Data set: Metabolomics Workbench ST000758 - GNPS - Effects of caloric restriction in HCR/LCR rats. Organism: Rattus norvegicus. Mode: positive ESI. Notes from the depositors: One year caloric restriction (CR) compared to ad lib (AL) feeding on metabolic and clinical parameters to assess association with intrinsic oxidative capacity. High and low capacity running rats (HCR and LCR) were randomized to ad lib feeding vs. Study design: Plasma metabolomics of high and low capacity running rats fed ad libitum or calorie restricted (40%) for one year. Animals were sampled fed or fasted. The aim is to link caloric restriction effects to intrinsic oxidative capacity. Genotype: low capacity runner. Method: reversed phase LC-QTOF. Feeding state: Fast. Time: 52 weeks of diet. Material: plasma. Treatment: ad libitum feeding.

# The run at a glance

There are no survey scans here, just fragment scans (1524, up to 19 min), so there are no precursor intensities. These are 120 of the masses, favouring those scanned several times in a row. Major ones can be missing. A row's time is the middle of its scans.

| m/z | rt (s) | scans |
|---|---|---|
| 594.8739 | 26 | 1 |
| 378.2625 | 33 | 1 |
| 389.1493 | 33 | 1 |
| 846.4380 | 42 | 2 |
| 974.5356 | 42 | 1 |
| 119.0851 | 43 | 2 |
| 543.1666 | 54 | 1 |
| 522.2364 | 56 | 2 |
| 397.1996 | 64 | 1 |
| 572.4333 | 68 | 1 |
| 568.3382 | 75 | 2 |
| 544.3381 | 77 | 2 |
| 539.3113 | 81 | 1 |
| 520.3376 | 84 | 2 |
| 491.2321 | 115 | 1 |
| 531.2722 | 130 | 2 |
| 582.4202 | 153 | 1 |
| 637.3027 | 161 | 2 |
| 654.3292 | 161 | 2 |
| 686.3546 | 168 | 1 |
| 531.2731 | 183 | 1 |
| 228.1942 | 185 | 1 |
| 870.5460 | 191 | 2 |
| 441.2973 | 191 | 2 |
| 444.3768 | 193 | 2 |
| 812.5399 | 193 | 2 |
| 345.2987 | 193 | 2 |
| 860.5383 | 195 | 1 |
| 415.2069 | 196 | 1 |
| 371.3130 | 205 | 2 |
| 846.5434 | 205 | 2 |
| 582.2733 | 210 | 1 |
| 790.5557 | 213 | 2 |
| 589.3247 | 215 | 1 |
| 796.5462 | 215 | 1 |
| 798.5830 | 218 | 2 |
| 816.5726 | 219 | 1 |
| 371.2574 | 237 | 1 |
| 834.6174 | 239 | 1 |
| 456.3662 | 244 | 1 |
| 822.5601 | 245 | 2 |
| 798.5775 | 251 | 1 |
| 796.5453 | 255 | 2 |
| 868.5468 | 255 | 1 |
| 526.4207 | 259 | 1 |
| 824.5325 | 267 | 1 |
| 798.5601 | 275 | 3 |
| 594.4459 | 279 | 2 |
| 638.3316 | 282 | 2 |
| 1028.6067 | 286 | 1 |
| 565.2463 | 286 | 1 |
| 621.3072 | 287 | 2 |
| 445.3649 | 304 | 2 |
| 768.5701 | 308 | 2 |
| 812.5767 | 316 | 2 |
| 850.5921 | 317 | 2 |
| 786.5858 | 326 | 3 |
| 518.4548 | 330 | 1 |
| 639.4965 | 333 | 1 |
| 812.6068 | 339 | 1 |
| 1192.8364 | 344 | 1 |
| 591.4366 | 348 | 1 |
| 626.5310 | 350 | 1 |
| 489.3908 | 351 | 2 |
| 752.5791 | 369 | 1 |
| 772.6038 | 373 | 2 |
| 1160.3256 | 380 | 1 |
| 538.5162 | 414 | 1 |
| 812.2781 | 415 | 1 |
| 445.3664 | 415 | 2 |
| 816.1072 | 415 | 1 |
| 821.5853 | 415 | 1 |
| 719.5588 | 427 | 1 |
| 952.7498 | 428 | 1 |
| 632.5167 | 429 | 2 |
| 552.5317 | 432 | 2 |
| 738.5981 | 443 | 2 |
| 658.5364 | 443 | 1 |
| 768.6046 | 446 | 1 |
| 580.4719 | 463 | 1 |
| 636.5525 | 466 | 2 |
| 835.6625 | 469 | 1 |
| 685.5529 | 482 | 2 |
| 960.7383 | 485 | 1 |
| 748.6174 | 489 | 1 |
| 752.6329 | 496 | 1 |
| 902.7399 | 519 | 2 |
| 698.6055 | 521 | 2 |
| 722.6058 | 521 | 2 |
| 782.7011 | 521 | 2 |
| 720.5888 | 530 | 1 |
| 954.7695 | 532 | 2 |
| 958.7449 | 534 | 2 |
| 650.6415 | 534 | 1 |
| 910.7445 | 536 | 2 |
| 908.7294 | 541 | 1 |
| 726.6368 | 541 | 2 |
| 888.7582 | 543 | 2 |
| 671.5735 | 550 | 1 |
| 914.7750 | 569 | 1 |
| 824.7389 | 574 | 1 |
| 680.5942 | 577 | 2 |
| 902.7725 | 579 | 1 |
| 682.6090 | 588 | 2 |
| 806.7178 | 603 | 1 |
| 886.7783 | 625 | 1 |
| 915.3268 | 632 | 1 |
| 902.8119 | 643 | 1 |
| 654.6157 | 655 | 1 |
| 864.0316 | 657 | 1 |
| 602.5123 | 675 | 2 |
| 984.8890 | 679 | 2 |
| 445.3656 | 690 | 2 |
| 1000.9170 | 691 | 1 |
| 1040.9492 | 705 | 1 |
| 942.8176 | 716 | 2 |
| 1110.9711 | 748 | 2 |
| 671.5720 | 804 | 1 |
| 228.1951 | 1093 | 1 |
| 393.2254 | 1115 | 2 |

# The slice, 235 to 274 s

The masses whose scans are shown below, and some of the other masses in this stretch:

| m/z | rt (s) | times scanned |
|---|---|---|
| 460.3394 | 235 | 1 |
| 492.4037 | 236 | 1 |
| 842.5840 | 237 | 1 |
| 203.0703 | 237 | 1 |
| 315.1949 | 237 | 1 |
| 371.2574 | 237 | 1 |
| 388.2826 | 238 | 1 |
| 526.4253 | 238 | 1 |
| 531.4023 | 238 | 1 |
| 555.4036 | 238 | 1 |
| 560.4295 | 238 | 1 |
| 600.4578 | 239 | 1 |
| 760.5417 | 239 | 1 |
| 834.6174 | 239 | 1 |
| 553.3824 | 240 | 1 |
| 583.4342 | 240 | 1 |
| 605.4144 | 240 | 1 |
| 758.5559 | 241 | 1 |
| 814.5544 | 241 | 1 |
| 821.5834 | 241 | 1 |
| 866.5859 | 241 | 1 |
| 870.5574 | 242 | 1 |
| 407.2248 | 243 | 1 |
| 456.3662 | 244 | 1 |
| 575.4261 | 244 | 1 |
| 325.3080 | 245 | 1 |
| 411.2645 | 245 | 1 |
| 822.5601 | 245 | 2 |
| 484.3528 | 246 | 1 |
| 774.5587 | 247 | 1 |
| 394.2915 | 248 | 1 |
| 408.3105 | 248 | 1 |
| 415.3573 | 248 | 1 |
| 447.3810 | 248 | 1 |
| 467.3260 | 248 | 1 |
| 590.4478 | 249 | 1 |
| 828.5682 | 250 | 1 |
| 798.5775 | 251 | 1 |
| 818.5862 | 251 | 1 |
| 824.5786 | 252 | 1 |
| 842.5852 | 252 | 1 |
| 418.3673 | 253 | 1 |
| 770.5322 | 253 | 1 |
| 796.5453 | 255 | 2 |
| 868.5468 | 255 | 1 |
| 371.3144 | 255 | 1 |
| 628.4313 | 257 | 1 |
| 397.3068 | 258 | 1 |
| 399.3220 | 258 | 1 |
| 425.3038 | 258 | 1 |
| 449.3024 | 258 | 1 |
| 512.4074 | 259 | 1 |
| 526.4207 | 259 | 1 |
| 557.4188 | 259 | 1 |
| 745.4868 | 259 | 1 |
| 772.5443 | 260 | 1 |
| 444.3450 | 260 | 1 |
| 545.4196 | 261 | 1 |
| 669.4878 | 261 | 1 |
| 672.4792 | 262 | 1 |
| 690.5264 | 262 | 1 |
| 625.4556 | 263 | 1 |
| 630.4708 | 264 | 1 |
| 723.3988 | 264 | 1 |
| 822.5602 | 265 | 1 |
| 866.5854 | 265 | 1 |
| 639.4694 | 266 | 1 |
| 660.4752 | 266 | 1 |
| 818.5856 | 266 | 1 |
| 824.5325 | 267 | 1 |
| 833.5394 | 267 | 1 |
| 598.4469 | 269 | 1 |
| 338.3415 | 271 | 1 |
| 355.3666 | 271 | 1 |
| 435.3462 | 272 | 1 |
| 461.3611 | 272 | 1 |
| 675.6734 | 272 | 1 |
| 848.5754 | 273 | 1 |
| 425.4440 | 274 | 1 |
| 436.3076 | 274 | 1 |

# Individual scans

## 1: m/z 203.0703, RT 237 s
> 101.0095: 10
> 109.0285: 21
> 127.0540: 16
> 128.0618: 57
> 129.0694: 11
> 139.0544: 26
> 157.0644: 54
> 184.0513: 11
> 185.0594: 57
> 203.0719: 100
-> The ion is C12H11O3+. (p = 1.00).
Peak assignments:
  109.0285: C6H5O2+
  127.0540: C10H7+
  128.0618: C10H8+•
  129.0694: C10H9+
  139.0544: C11H7+
  157.0644: C11H9O+
  184.0513: C12H8O2+•
  185.0594: C12H9O2+
  203.0719: C12H11O3+ precursor

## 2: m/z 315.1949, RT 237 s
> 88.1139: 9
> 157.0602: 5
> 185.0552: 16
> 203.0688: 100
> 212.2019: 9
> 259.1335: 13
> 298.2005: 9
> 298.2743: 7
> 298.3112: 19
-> Ion formula probably C20H27O3+. A better scan would help confirm this. (p = 0.74).
Peak assignments:
  203.0688: C12H11O3+
  259.1335: C16H19O3+

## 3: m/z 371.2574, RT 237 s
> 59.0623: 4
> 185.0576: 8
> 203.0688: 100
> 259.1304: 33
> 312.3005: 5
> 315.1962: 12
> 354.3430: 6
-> Ion C24H35O3+, likely [M+H]+ of C24H34O3; structure open. (p = 0.77).
Peak assignments:
  203.0688: C12H11O3+
  315.1962: C20H27O3+

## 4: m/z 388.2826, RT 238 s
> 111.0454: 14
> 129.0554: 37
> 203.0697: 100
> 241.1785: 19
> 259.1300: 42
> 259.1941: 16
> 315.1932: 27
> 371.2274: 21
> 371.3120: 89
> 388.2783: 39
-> Elutes with scan 3, and the two masses fit one molecule, C24H34O3, as [M+H]+ there and [M+NH4]+ here. So this ion is probably C24H38NO3+.
Peak assignments:
  129.0554: C6H9O3+
  203.0697: C12H11O3+
  241.1785: C14H25O3+
  259.1941: C17H25NO+•
  315.1932: C20H27O3+

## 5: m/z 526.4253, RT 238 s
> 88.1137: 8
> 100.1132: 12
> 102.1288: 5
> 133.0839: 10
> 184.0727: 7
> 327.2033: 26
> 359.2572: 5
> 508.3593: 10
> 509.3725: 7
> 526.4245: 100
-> Ion formula probably C34H56NO3+.

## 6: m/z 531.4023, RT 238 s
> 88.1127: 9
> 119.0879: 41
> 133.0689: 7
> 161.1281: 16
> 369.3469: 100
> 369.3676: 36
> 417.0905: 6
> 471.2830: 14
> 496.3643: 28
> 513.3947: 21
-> Ion formula probably C33H55O5+. A better scan would help confirm this.

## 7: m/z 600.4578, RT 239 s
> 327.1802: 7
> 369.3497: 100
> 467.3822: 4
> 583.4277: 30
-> Ranked ion formulas (unconfirmed): C32H62N3O7+ 0.32.

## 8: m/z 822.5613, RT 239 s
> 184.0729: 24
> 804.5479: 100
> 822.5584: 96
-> Ion C46H81NO9P+, likely [M+H]+ of C46H80NO9P; structure open. (p = 0.95).
Peak assignments:
  184.0729: C5H15NO4P+
  804.5479: C46H79NO8P+
  822.5584: C46H81NO9P+ precursor

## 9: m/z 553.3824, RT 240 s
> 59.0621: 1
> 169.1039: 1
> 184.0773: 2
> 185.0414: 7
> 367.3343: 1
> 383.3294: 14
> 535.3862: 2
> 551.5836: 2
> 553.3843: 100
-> Ion formula probably C33H54NaO5+. (p = 0.71). Class: Steroids and steroid derivatives. A better scan would help confirm this.
Peak assignments:
  185.0414: C6H10NaO5+
  553.3843: C33H54NaO5+ precursor

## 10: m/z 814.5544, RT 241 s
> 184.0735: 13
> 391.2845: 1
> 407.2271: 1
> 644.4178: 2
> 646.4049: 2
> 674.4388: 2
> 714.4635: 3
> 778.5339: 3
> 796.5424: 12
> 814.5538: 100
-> Ion C44H81NO10P+, likely [M+H]+ of C44H80NO10P; structure open. (p = 0.77).
Peak assignments:
  184.0735: C5H15NO4P+
  391.2845: C24H39O4+
  646.4049: C33H61NO9P+
  674.4388: C35H65NO9P+
  714.4635: C42H67O7P+•
  778.5339: C44H77NO8P+
  814.5538: C44H81NO10P+ precursor

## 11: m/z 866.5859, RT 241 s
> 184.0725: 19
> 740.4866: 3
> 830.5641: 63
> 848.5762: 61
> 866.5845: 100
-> Tentatively the lipid PC 40:6;O2 (C48H84NO10P, [M+H]+). (p = 0.59).
Peak assignments:
  184.0725: C5H15NO4P+
  740.4866: C40H71NO9P+
  830.5641: C48H81NO8P+
  848.5762: C48H83NO9P+
  866.5845: C48H85NO10P+ precursor

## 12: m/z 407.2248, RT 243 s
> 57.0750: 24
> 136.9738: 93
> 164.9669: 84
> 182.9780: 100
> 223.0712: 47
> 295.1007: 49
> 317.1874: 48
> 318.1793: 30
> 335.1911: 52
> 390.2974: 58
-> No confident match or formula.

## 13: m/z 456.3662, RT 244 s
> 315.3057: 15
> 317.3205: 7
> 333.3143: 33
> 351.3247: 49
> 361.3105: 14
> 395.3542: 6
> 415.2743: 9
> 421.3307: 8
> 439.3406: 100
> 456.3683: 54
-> Ion C26H50NO5+, likely [M+NH4]+ of C26H46O5; structure open. (p = 0.97).
Peak assignments:
  315.3057: C23H39+
  317.3205: C23H41+
  333.3143: C23H41O+
  351.3247: C23H43O2+
  361.3105: C24H41O2+
  395.3542: C25H47O3+
  421.3307: C26H45O4+
  439.3406: C26H47O5+
  456.3683: C26H50NO5+ precursor
Structure candidates for C26H46O5 [M+NH4]+, most likely first:
  CCCCCCCCCCCCCCCCCC=C1CC(CO)(COC(C)=O)OC1=O: 46%
  not listed: 54%

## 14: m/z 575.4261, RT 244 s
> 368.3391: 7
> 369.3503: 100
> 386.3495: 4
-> Ion C35H59O6+, likely [M+H]+ of C35H58O6; structure open. (p = 0.75).
Peak assignments:
  369.3503: C27H45+
Structure candidates for C35H58O6 [M+H]+, most likely first:
  CC(C)CCCC(C)C1CCC2C3CC=C4CC(OC(=O)CCC(=O)OCCOCCO)CCC4(C)C3CCC12C: 23%
  COCCOC(=O)C(CCO)C(=O)OC1CCC2(C)C(=CCC3C2CCC2(C)C(C(C)CCCC(C)C)CCC32)C1: 17%
  CC(C)CCCC(C)C1CCC2C3CC=C4CC(OC(=O)OCC5CC(O)CC(O)C5O)CCC4(C)C3CCC12C: 6%
  CC(C)CCCC(C)C1CCC2C3CC=C4CC(C(CCOCCO)(CC(=O)O)C(=O)O)CCC4(C)C3CCC12C: 5%
  not listed: 49%

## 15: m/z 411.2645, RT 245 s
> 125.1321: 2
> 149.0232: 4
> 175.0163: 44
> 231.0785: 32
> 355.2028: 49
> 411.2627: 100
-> Ion formula probably C23H40O4P+. (p = 0.57).
Peak assignments:
  125.1321: C9H17+
  175.0163: C6H8O4P+
  231.0785: C10H16O4P+
  355.2028: C19H32O4P+
  411.2627: C23H40O4P+ precursor
Structure candidates for C23H39O4P [M+H]+, most likely first:
  CCCCOP(=O)(OCCCC)Oc1ccc(C2CCC(CCC)CC2)cc1 (in silico): 15%
  not listed: 85%

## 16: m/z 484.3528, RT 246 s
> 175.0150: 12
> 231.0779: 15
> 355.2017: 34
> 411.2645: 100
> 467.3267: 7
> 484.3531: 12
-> Ranked ion formulas (unconfirmed): C27H51NO4P+ 0.58; C29H46N3O3+ 0.35. Under C27H51NO4P+: fragments: 467.3267 C27H48O4P+, 411.2645 C23H40O4P+, 355.2017 C19H32O4P+, 231.0779 C10H16O4P+, 175.0150 C6H8O4P+.

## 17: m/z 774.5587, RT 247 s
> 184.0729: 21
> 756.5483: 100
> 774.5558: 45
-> Likely the lipid PC 34:2;O (C42H80NO9P, [M+H]+). (p = 0.75).
Peak assignments:
  184.0729: C5H15NO4P+
  756.5483: C42H79NO8P+
  774.5558: C42H81NO9P+ precursor

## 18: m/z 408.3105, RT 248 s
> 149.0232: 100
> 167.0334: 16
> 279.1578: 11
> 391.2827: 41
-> Ion C24H42NO4+, likely [M+NH4]+ of C24H38O4; structure open. (p = 0.96).
Peak assignments:
  149.0232: C8H5O3+
  167.0334: C8H7O4+
  279.1578: C16H23O4+
  391.2827: C24H39O4+

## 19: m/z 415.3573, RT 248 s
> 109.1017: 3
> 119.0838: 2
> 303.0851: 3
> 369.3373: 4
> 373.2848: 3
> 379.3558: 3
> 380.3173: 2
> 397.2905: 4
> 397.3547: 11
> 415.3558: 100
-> By mass alone: 109.1017 C8H13+.

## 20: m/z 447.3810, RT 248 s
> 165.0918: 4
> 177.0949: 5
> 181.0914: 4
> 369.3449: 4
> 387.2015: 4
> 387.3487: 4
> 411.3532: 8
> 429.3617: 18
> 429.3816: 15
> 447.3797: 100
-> Ion formula probably C29H51O3+. A better scan would help confirm this.

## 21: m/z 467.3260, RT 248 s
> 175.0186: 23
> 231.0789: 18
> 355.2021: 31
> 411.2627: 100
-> Ranked ion formulas (unconfirmed): C29H43N2O3+ 0.17.

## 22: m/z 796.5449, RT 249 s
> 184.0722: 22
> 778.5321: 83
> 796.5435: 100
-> Ion formula probably C44H79NO9P+. A better scan would help confirm this.

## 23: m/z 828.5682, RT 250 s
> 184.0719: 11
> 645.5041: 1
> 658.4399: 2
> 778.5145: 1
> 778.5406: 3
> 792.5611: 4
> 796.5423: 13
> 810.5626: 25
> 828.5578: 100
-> Neutral losses: H2O to 810.5626, CH4O to 796.5423.

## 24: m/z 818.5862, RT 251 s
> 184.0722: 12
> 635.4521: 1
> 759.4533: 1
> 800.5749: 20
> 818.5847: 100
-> Ion C44H85NO10P+, likely [M+H]+ of C44H84NO10P; structure open. (p = 0.74). Class: Glycerophospholipids. A better scan would help confirm this.
Peak assignments:
  184.0722: C5H15NO4P+
  800.5749: C44H83NO9P+
  818.5847: C44H85NO10P+ precursor

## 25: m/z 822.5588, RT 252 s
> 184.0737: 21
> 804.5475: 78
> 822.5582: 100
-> The ion is C46H81NO9P+. A better scan would help confirm this.

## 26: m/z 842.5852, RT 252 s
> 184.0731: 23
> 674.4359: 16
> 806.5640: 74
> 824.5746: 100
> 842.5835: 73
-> Likely the lipid PC 38:4;O2 (C46H84NO10P, [M+H]+). Another ion of the same compound would help confirm this. (p = 0.75).
Peak assignments:
  184.0731: C5H15NO4P+
  674.4359: C35H65NO9P+
  806.5640: C46H81NO8P+
  824.5746: C46H83NO9P+
  842.5835: C46H85NO10P+ precursor

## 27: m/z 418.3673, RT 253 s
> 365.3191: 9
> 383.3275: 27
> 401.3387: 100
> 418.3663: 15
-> Tentatively 7-Oxocholesterol, CC(C)CCCC(C)C1CCC2C3C(=O)C=C4CC(O)CCC4(C)C3CCC12C (C27H44O2, [M+NH4]+). (p = 0.53).
Peak assignments:
  365.3191: C27H41+
  401.3387: C27H45O2+
  418.3663: C27H48NO2+ precursor
Structure candidates for C27H44O2 [M+NH4]+, most likely first:
  7-Oxocholesterol, CC(C)CCCC(C)C1CCC2C3C(=O)C=C4CC(O)CCC4(C)C3CCC12C: 53%
  CC(C)CCCC(C)C1CCC2C3CC(O)C4=CC(=O)CCC4(C)C3CCC12C: 11%
  CC(C)CCCC(C)C1CCC2C3CCC45OC4C(=O)CCC5(C)C3CCC12C: 6%
  CC(C)CCCC(C)C1CCC2C3CC(O)=C4CC5OC5CC4(C)C3CCC12C: 3%
  not listed: 27%

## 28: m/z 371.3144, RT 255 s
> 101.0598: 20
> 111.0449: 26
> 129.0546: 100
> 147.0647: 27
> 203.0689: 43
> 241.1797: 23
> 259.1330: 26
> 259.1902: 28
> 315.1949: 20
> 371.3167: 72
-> Tentatively Di(2-ethylhexyl) adipate, CCCCC(CC)COC(=O)CCCCC(=O)OCC(CC)CCCC (C22H42O4, [M+H]+). (p = 0.55). Class: Fatty Acyls.
Peak assignments:
  101.0598: C5H9O2+
  111.0449: C6H7O2+
  129.0546: C6H9O3+
  147.0647: C6H11O4+
  241.1797: C14H25O3+
  259.1902: C14H27O4+
  371.3167: C22H43O4+ precursor
Structure candidates for C22H42O4 [M+H]+, most likely first:
  Di(2-ethylhexyl) adipate, CCCCC(CC)COC(=O)CCCCC(=O)OCC(CC)CCCC: 55%
  Dioctyl adipate, CCCCCCCCOC(=O)CCCCC(=O)OCCCCCCCC: 12%
  bis(6-methylheptyl) hexanedioate, CC(C)CCCCCOC(=O)CCCCC(=O)OCCCCCC(C)C: 4%
  not listed: 29%

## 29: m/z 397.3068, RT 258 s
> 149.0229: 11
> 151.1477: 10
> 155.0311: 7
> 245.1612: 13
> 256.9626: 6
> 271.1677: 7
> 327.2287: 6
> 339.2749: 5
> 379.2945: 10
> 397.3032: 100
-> By mass alone: 151.1477 C11H19+.

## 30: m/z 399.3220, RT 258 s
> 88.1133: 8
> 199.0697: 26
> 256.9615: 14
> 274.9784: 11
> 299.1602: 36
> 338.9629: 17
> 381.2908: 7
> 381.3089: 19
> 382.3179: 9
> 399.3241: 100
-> Ion formula probably C27H43O2+. A better scan would help confirm this.

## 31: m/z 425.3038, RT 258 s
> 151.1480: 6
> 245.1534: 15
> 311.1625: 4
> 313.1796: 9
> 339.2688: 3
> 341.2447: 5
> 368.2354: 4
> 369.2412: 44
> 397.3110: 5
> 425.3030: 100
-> Ion formula probably C28H41O3+. (p = 0.87).
Peak assignments:
  151.1480: C11H19+
  245.1534: C16H21O2+
  311.1625: C20H23O3+
  313.1796: C20H25O3+
  339.2688: C24H35O+
  369.2412: C24H33O3+
  397.3110: C27H41O2+
  425.3030: C28H41O3+ precursor

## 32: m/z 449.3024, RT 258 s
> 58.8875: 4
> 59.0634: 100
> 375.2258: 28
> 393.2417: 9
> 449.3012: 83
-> Ion formula probably C28H42NaO3+. Another ion of the same compound would help confirm this.

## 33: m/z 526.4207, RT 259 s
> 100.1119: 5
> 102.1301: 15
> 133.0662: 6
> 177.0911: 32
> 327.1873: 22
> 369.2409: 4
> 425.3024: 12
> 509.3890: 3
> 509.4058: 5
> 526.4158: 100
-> By mass alone: 100.1119 C6H14N+.

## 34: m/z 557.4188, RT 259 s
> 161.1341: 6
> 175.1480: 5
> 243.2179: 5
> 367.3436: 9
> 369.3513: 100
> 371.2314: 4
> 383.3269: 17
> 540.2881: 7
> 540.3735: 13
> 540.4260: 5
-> Ion formula probably C35H57O5+. (p = 0.71). Class: Steroids and steroid derivatives. A better scan would help confirm this.
Peak assignments:
  175.1480: C13H19+
  369.3513: C27H45+

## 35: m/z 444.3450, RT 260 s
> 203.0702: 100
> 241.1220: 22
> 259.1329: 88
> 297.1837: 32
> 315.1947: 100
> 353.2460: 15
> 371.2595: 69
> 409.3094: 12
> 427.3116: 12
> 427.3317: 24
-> Ion formula probably C28H46NO3+. (p = 0.80).
Peak assignments:
  203.0702: C12H11O3+
  241.1220: C16H17O2+
  259.1329: C16H19O3+
  315.1947: C20H27O3+
  371.2595: C24H35O3+
  409.3094: C28H41O2+

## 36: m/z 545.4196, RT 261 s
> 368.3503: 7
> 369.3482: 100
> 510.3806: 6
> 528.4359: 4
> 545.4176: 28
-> Ion formula probably C34H57O5+. A better scan would help confirm this.

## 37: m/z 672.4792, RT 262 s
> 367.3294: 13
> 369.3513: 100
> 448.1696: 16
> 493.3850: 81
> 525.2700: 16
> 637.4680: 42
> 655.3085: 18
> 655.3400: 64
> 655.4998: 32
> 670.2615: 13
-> Ion formula probably C40H66NO7+. (p = 0.54).
Peak assignments:
  369.3513: C27H45+
  493.3850: C37H49+
  637.4680: C40H63NO5+•

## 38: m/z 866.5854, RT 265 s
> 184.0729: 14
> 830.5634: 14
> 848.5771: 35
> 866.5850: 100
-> Tentatively the lipid PC 40:6;O2 (C48H84NO10P, [M+H]+). (p = 0.59).
Peak assignments:
  184.0729: C5H15NO4P+
  830.5634: C48H81NO8P+
  848.5771: C48H83NO9P+
  866.5850: C48H85NO10P+ precursor

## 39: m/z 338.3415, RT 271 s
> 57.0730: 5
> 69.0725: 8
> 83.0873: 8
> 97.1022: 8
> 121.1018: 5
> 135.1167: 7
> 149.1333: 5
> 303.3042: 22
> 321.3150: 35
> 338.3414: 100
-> The ion is C22H44NO+. (p = 1.00).
Peak assignments:
  97.1022: C7H13+
  121.1018: C9H13+
  135.1167: C10H15+
  149.1333: C11H17+
  303.3042: C22H39+
  321.3150: C22H41O+
  338.3414: C22H44NO+ precursor

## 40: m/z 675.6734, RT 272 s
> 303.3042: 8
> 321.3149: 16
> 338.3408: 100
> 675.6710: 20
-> The ion is C44H87N2O2+. (p = 0.98).
Peak assignments:
  303.3042: C22H39+
  321.3149: C22H41O+
  338.3408: C22H44NO+
  675.6710: C44H87N2O2+ precursor

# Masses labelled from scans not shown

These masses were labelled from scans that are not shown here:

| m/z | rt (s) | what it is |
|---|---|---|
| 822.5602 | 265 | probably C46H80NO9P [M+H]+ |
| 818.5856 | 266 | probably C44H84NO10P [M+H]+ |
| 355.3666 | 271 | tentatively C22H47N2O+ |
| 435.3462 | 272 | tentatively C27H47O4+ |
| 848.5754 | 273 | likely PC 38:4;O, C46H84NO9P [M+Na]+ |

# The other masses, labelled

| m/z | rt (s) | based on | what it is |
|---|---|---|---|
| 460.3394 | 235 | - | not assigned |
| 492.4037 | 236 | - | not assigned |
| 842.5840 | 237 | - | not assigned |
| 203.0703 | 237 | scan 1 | C12H11O3+ |
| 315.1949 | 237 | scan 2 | tentatively C20H27O3+ |
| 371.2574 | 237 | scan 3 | probably C24H34O3 [M+H]+ |
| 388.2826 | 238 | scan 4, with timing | probably [M+NH4]+ of the molecule that gives 371.2574 (C24H34O3) |
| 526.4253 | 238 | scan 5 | tentatively C34H56NO3+ |
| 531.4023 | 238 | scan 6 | tentatively C33H55O5+ |
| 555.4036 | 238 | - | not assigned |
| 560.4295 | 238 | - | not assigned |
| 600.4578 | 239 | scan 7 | not assigned |
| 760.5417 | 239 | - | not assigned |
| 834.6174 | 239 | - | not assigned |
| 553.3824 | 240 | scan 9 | tentatively C33H54NaO5+ |
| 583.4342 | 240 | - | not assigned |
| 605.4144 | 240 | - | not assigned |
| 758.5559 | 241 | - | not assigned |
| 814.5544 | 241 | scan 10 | probably C44H80NO10P [M+H]+ |
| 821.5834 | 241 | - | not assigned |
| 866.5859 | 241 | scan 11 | tentatively PC 40:6;O2, C48H84NO10P [M+H]+ |
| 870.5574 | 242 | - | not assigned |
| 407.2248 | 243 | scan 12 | not assigned |
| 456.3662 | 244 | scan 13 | probably C26H46O5 [M+NH4]+ |
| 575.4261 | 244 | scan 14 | probably C35H58O6 [M+H]+ |
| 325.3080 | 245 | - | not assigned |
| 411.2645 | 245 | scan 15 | tentatively C23H40O4P+ |
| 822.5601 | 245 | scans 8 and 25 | probably C46H80NO9P [M+H]+ |
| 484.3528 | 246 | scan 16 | not assigned |
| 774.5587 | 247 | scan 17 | likely PC 34:2;O, C42H80NO9P [M+H]+ |
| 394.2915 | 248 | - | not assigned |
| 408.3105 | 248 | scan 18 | probably C24H38O4 [M+NH4]+ |
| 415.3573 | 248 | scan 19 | not assigned |
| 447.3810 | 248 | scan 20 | tentatively C29H51O3+ |
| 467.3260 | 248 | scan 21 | not assigned |
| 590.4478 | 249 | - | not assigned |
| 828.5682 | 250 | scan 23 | not assigned |
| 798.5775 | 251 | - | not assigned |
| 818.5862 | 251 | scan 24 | probably C44H84NO10P [M+H]+ |
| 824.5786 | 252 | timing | probably [M+H-H2O]+ of the molecule that gives 842.5852 (likely PC 38:4;O2) |
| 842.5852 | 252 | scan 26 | likely PC 38:4;O2, C46H84NO10P [M+H]+ |
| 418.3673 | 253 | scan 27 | tentatively 7-Oxocholesterol, C27H44O2 [M+NH4]+ |
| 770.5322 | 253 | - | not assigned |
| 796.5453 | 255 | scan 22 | tentatively C44H79NO9P+ |
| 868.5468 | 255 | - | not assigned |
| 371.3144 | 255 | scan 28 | tentatively Di(2-ethylhexyl) adipate, C22H42O4 [M+H]+, usually a lab contaminant |
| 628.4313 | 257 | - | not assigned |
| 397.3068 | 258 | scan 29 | not assigned |
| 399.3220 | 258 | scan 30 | tentatively C27H43O2+ |
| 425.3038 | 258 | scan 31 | tentatively C28H41O3+ |
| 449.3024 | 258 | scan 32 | tentatively C28H42NaO3+ |
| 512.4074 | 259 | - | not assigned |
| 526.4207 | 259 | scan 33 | not assigned |
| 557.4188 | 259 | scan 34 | tentatively C35H57O5+ |
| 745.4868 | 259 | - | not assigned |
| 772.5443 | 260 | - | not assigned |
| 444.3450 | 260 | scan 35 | tentatively C28H46NO3+ |
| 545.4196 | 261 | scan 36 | tentatively C34H57O5+ |
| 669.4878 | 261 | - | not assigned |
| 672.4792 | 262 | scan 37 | tentatively C40H66NO7+ |
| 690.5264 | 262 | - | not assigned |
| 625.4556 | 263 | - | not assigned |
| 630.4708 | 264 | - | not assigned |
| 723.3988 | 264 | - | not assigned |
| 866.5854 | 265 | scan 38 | tentatively PC 40:6;O2, C48H84NO10P [M+H]+ |
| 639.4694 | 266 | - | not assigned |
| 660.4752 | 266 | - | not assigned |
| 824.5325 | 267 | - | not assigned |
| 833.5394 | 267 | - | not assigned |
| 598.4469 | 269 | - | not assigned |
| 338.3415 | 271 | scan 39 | C22H44NO+ |
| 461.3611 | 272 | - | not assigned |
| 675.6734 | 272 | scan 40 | C44H87N2O2+ |
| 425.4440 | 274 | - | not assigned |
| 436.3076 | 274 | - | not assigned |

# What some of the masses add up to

- At 237 s, 2 masses probably come from one molecule, C24H34O3: 371.2574 [M+H]+ and 388.2826 [M+NH4]+.
- At 252 s, 2 masses probably come from one molecule, likely PC 38:4;O2 (C46H84NO10P): 842.5852 [M+H]+ and 824.5786 [M+H-H2O]+.